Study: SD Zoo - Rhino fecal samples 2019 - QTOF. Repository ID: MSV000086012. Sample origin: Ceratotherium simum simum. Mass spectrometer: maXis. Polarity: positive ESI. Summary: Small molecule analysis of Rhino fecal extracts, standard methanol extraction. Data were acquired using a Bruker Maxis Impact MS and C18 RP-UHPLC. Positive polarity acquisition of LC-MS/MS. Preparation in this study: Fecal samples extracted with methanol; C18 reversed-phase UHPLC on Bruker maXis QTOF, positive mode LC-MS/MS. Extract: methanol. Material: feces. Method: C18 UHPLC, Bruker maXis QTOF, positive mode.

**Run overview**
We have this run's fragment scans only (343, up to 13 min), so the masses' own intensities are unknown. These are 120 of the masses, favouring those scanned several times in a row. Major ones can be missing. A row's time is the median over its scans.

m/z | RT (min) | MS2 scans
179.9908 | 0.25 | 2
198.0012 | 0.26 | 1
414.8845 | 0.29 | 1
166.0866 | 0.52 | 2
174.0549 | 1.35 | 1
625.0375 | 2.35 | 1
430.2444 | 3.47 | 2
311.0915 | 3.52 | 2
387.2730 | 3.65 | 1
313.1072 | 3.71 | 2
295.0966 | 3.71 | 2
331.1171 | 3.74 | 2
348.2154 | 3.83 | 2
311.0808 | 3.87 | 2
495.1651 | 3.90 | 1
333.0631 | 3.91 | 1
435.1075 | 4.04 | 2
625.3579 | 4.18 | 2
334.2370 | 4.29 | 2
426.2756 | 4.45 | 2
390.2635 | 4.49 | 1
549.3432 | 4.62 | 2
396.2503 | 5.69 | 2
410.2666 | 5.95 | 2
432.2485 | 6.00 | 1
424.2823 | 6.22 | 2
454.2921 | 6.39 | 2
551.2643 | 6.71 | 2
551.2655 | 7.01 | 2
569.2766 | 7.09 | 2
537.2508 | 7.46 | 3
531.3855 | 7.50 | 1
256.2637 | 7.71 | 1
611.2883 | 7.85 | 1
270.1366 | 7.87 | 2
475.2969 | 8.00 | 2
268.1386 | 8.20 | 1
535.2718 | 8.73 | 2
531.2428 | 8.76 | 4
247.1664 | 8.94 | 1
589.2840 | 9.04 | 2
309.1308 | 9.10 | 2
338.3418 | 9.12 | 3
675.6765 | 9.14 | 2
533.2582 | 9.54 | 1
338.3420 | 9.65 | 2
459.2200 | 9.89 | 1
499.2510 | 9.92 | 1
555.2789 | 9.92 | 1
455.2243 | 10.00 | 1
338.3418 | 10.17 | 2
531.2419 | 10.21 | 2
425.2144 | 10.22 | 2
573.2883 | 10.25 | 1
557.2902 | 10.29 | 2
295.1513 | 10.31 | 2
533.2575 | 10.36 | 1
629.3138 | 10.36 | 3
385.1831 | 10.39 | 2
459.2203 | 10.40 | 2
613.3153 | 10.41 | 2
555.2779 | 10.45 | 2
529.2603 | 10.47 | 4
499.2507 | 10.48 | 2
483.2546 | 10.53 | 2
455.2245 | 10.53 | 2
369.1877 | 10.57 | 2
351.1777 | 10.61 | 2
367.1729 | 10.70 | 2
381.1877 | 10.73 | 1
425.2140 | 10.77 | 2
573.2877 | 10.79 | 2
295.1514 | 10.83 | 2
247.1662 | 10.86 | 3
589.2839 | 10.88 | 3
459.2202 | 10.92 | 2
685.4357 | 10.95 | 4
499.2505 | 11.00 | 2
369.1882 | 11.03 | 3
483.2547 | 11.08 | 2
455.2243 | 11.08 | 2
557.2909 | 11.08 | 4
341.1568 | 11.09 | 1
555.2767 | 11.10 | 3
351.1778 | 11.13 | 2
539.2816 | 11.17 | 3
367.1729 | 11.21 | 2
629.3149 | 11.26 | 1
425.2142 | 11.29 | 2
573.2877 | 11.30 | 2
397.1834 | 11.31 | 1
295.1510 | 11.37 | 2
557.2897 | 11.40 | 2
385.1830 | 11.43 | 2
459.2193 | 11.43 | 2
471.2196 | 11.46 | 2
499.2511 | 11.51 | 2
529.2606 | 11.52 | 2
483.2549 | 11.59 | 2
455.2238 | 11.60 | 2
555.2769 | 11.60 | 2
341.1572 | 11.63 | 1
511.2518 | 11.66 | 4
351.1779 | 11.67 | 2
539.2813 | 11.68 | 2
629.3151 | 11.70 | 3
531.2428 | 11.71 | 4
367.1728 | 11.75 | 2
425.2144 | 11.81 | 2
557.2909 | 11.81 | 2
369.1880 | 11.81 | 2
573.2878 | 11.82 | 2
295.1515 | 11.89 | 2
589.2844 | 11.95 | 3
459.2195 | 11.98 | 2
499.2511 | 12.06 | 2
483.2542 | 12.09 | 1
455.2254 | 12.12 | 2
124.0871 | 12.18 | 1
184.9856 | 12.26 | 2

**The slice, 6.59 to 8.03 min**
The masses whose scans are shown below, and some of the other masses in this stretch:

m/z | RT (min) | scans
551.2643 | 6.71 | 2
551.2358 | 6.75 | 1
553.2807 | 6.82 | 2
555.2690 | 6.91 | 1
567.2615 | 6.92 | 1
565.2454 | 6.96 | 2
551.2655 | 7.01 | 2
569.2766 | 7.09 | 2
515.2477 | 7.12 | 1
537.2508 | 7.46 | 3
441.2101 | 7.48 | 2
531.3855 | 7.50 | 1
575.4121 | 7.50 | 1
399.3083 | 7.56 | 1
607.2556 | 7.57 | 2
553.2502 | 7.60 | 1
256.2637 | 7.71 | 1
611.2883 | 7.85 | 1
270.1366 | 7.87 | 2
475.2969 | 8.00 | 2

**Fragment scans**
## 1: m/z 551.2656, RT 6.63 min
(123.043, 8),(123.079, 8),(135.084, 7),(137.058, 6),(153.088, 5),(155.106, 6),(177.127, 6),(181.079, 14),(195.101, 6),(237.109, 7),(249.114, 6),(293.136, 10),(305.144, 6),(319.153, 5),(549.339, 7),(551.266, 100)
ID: Ion formula probably C33H35N4O4+. Another ion of the same compound would help confirm this. Confidence 0.56.

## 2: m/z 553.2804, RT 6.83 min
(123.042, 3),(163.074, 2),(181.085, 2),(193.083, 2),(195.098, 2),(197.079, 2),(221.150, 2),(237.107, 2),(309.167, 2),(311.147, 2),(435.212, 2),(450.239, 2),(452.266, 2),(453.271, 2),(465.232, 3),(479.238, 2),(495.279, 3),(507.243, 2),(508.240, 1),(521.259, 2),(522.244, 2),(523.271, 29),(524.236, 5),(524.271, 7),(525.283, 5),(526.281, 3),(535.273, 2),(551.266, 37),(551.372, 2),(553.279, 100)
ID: Precursor loses CO to 525.283, CH2O to 523.271. Ion formula probably C30H42NaO8+. This scan alone may not settle the call.

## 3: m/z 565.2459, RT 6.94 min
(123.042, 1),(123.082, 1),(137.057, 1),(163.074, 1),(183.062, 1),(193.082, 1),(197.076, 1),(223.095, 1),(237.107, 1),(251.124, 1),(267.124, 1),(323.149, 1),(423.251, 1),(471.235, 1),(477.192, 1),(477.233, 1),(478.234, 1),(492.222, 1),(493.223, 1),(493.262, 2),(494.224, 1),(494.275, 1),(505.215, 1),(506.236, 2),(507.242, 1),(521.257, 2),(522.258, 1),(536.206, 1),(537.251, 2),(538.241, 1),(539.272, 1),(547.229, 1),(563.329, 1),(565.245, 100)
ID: Precursor loses CO to 537.251, CO2 to 521.257. Ion C33H33N4O5+, likely [M+H]+ of C33H32N4O5; structure open. This scan alone may not settle the call. Confidence 0.73.
Structure candidates for C33H32N4O5 [M+H]+, most likely first: C=CC1=C(C)c2nc1cc1[nH]c(cc3nc(cc4[nH]c([o+]2)c(C=C)c4C)C(C)=C3CCC(=O)O)c(CCC(=O)[O-])c1C: 16% | C=Cc1c(C)c2cc3nc(c4c5nc(cc6[nH]c(cc1[nH]2)c(C)c6CC)C(C)=C5C(=O)OC(=O)C4)C(CCC(=O)O)C3: 3% | none of these: 81%

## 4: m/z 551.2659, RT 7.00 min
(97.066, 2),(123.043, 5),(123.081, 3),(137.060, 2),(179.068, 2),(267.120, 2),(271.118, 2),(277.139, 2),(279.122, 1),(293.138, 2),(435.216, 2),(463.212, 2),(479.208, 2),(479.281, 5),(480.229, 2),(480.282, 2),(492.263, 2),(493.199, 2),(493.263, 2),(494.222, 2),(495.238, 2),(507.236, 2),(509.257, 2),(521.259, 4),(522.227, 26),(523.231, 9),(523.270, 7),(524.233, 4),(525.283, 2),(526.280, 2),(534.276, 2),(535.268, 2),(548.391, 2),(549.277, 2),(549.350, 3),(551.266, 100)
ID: Precursor loses CO to 523.270, CH2O to 521.259. Ion formula probably C33H35N4O4+. Confidence 0.50.

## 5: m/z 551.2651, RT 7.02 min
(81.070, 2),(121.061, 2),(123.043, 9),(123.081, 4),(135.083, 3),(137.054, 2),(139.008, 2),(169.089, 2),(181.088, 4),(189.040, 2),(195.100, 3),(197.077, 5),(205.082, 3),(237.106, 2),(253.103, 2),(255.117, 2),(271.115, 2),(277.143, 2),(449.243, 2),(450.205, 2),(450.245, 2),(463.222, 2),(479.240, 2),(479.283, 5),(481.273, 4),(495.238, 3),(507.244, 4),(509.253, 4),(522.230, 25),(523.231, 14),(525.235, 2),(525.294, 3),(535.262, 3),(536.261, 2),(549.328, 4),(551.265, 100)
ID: Precursor loses C2H4 to 523.231, C2H2O to 509.253. Ion C33H35N4O4+, likely [M+H]+ of C33H34N4O4; structure open. Confidence 0.71. Class: Tetrapyrroles and derivatives. This scan alone may not settle the call.
Structure candidates for C33H34N4O4 [M+H]+, most likely first: CCCC1=C(C)c2cc3nc(cc4[nH]c(cc5[nH]c6c(c1n2)C(=O)OC(=O)c6c5C)C(CC)C4C)C(C(C)=O)=C3C: 12% | CCC1=C(C)C2=NC1=CC1=NC3=C(C(=O)OC(=O)C3=C1C)C1=NC(=CC3=NC(=C2)C(CC)=C3C)C(C)C1CCCO (in silico): 3% | none of these: 85%

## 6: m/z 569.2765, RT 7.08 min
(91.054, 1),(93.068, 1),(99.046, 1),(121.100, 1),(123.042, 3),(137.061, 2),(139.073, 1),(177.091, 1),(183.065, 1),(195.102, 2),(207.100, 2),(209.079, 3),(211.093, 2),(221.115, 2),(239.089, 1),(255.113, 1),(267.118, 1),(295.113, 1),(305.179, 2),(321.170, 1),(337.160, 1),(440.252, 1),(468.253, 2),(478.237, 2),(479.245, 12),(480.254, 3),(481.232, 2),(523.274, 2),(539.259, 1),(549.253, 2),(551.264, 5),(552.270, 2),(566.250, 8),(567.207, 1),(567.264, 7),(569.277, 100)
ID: Precursor loses H2O to 551.264, CH2O2 to 523.274. Ion formula probably C33H37N4O5+. This scan alone may not settle the call. Confidence 0.76.

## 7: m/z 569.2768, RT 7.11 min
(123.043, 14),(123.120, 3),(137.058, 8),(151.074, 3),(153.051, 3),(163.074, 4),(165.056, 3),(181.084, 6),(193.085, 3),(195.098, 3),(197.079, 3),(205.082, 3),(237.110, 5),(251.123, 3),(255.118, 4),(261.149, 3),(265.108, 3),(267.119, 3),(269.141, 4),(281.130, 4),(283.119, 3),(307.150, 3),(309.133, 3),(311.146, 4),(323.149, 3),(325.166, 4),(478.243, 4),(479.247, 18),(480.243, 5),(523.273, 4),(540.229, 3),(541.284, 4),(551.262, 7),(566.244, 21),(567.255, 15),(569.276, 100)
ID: Precursor loses CO to 541.284, CH2O2 to 523.273. Ion formula probably C33H37N4O5+. This scan alone may not settle the call. Confidence 0.77.

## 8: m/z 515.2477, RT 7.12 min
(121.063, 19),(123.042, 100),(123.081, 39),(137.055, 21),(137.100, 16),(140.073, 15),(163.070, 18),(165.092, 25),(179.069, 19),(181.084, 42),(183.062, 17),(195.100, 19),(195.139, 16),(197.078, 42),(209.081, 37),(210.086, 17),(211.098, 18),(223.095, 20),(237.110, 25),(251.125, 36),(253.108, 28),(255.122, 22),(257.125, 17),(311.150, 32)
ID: Ion formula probably C23H40NaO11+. This scan alone may not settle the call. Confidence 0.75.

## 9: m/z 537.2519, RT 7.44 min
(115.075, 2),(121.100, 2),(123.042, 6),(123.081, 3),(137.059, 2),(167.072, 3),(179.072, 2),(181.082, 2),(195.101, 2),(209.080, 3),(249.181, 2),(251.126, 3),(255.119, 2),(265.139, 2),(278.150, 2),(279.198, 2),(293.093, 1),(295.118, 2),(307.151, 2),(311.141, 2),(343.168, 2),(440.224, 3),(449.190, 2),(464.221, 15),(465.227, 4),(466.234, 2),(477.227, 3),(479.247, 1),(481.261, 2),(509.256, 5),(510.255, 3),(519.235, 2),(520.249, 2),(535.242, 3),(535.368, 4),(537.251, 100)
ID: Precursor loses CO to 509.256. Ion C32H33N4O4+, likely [M+H]+ of C32H32N4O4; structure open. This scan alone may not settle the call. Confidence 0.72.
Structure candidates for C32H32N4O4 [M+H]+, most likely first: C=Cc1c(C)c2cc3nc(cc4[nH]c(cc5nc(cc1[nH]2)C(C)=C5CC)c(C)c4C(=O)O)C(CCC(=O)O)=C3C: 8% | CCC1=C(C)C2=CC3=NC(=CC4=NC(=CC5=NC(=CC1=N2)C(C)=C5)C(C)=C4CCC(=O)O)C(CCC(=O)O)=C3C: 4% | none of these: 88%

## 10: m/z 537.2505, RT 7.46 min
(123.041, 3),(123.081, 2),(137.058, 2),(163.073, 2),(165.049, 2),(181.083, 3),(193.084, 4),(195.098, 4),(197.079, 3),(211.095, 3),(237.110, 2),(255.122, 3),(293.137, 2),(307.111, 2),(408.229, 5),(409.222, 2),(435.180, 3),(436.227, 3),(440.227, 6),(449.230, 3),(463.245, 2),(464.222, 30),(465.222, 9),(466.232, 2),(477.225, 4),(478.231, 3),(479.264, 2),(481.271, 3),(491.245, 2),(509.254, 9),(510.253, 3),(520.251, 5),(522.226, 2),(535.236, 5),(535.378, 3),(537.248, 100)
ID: Precursor loses CO to 509.254. Ion C32H33N4O4+, likely [M+H]+ of C32H32N4O4; structure open. This scan alone may not settle the call. Confidence 0.74.
Structure candidates for C32H32N4O4 [M+H]+, most likely first: C=Cc1c(C)c2cc3nc(cc4[nH]c(cc5nc(cc1[nH]2)C(C)=C5CC)c(C)c4C(=O)O)C(CCC(=O)O)=C3C: 8% | CCC1=C(C)C2=CC3=NC(=CC4=NC(=CC5=NC(=CC1=N2)C(C)=C5)C(C)=C4CCC(=O)O)C(CCC(=O)O)=C3C: 4% | none of these: 88%

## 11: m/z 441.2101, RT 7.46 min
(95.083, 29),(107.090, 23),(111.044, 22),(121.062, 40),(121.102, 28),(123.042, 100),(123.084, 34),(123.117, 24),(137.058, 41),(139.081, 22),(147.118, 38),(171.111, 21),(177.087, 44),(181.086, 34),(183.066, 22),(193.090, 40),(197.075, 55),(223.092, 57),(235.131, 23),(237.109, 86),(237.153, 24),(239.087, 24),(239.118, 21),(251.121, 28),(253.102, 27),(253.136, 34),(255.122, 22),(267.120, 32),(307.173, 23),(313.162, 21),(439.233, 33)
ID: Ion C20H34NaO9+, likely [M+Na]+ of C20H34O9; structure open. This scan alone may not settle the call. Confidence 0.81.

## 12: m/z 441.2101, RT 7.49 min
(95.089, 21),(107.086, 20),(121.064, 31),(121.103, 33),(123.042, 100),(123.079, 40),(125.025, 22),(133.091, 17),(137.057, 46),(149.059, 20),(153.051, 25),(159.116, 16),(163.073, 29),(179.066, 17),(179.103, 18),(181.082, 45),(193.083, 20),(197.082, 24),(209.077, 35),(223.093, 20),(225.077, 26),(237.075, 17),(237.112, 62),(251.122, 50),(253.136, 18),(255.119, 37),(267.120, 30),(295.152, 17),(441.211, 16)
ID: Ion C20H34NaO9+, likely [M+Na]+ of C20H34O9; structure open. This scan alone may not settle the call. Confidence 0.81.

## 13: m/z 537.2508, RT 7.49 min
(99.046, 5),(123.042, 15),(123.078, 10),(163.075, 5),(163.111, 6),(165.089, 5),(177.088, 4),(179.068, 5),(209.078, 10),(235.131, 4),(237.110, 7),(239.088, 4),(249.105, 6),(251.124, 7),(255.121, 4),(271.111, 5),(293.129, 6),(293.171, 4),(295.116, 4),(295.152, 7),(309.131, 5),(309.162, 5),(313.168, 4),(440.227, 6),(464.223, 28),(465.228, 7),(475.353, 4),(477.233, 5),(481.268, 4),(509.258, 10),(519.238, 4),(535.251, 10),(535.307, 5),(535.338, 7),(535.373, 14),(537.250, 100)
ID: Precursor loses H2O to 519.238, CO to 509.258. Ion C32H33N4O4+, likely [M+H]+ of C32H32N4O4; structure open. This scan alone may not settle the call. Confidence 0.73.
Structure candidates for C32H32N4O4 [M+H]+, most likely first: C=Cc1c(C)c2cc3nc(cc4[nH]c(cc5nc(cc1[nH]2)C(C)=C5CC)c(C)c4C(=O)O)C(CCC(=O)O)=C3C: 8% | CCC1=C(C)C2=CC3=NC(=CC4=NC(=CC5=NC(=CC1=N2)C(C)=C5)C(C)=C4CCC(=O)O)C(CCC(=O)O)=C3C: 4% | none of these: 88%

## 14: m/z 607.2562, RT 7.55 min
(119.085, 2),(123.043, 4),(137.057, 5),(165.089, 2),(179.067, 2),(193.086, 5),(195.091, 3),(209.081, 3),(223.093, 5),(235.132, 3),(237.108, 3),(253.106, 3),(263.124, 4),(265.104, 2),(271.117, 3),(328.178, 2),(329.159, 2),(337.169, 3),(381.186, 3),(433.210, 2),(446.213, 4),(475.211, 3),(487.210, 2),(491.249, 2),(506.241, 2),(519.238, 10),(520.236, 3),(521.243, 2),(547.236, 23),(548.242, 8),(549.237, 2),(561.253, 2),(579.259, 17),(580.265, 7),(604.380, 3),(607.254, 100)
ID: Precursor loses CO to 579.259, CH2O2 to 561.253, C2H4O2 to 547.236, C5H8O4 to 475.211. Ion formula probably C35H35N4O6+. Confidence 0.59.

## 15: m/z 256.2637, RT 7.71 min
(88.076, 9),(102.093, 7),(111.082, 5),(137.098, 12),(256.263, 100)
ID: Assigned ions: 111.082 C7H11O+, 102.093 C5H12NO+, 88.076 C4H10NO+. Ion C16H34NO+, likely [M+H]+ of C16H33NO; structure open. Confidence 0.96.
Structure candidates for C16H33NO [M+H]+, most likely first: Palmitamide, CCCCCCCCCCCCCCCC(N)=O: 33% | N-(12-methyltridecyl)acetamide, CC(=O)NCCCCCCCCCCCC(C)C: 5% | N-tetradecylacetamide, CCCCCCCCCCCCCCNC(C)=O: 5% | none of these: 57%

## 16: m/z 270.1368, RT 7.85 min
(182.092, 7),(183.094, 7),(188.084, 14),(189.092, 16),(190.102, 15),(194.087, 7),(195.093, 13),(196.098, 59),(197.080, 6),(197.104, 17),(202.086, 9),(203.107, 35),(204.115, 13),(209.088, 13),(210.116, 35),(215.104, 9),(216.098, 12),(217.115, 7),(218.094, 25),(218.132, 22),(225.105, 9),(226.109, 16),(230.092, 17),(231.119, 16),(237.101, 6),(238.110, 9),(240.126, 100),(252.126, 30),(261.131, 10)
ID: Precursor loses H2O to 252.126, CH2O to 240.126, C2H4O2 to 210.116.

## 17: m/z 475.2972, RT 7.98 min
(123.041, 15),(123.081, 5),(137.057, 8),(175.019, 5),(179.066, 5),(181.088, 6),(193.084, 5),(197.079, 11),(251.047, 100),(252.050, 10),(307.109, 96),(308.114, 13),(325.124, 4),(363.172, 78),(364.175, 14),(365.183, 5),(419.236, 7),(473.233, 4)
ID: Fragments: 419.236 C24H36O4P+, 363.172 C20H28O4P+, 307.109 C16H20O4P+, 251.047 C12H12O4P+, 123.081 C8H11O+. Ion C28H44O4P+, likely [M+H]+ of C28H43O4P; structure open. Confidence 0.87. Class: Organic phosphoric acids and derivatives.

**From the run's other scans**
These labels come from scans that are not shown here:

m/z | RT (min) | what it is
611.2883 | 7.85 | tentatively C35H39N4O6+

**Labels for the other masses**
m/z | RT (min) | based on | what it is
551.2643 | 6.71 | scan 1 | tentatively C33H35N4O4+
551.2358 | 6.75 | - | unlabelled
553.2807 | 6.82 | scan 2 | tentatively C30H42NaO8+
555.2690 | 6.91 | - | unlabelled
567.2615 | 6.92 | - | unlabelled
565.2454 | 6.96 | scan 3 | probably C33H32N4O5 [M+H]+
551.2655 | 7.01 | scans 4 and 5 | probably C33H34N4O4 [M+H]+
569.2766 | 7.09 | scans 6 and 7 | tentatively C33H37N4O5+
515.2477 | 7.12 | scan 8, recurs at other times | tentatively C23H40NaO11+ (perhaps background, or a peak's tail)
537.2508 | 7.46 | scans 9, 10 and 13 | probably C32H32N4O4 [M+H]+
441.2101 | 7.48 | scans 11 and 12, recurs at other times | probably C20H34O9 [M+Na]+ (perhaps background, or a peak's tail)
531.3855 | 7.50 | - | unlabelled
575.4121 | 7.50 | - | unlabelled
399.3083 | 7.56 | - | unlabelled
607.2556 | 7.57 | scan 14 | tentatively C35H35N4O6+
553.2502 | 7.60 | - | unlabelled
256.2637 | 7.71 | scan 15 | probably C16H33NO [M+H]+
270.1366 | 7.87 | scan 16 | unlabelled
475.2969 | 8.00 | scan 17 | probably C28H43O4P [M+H]+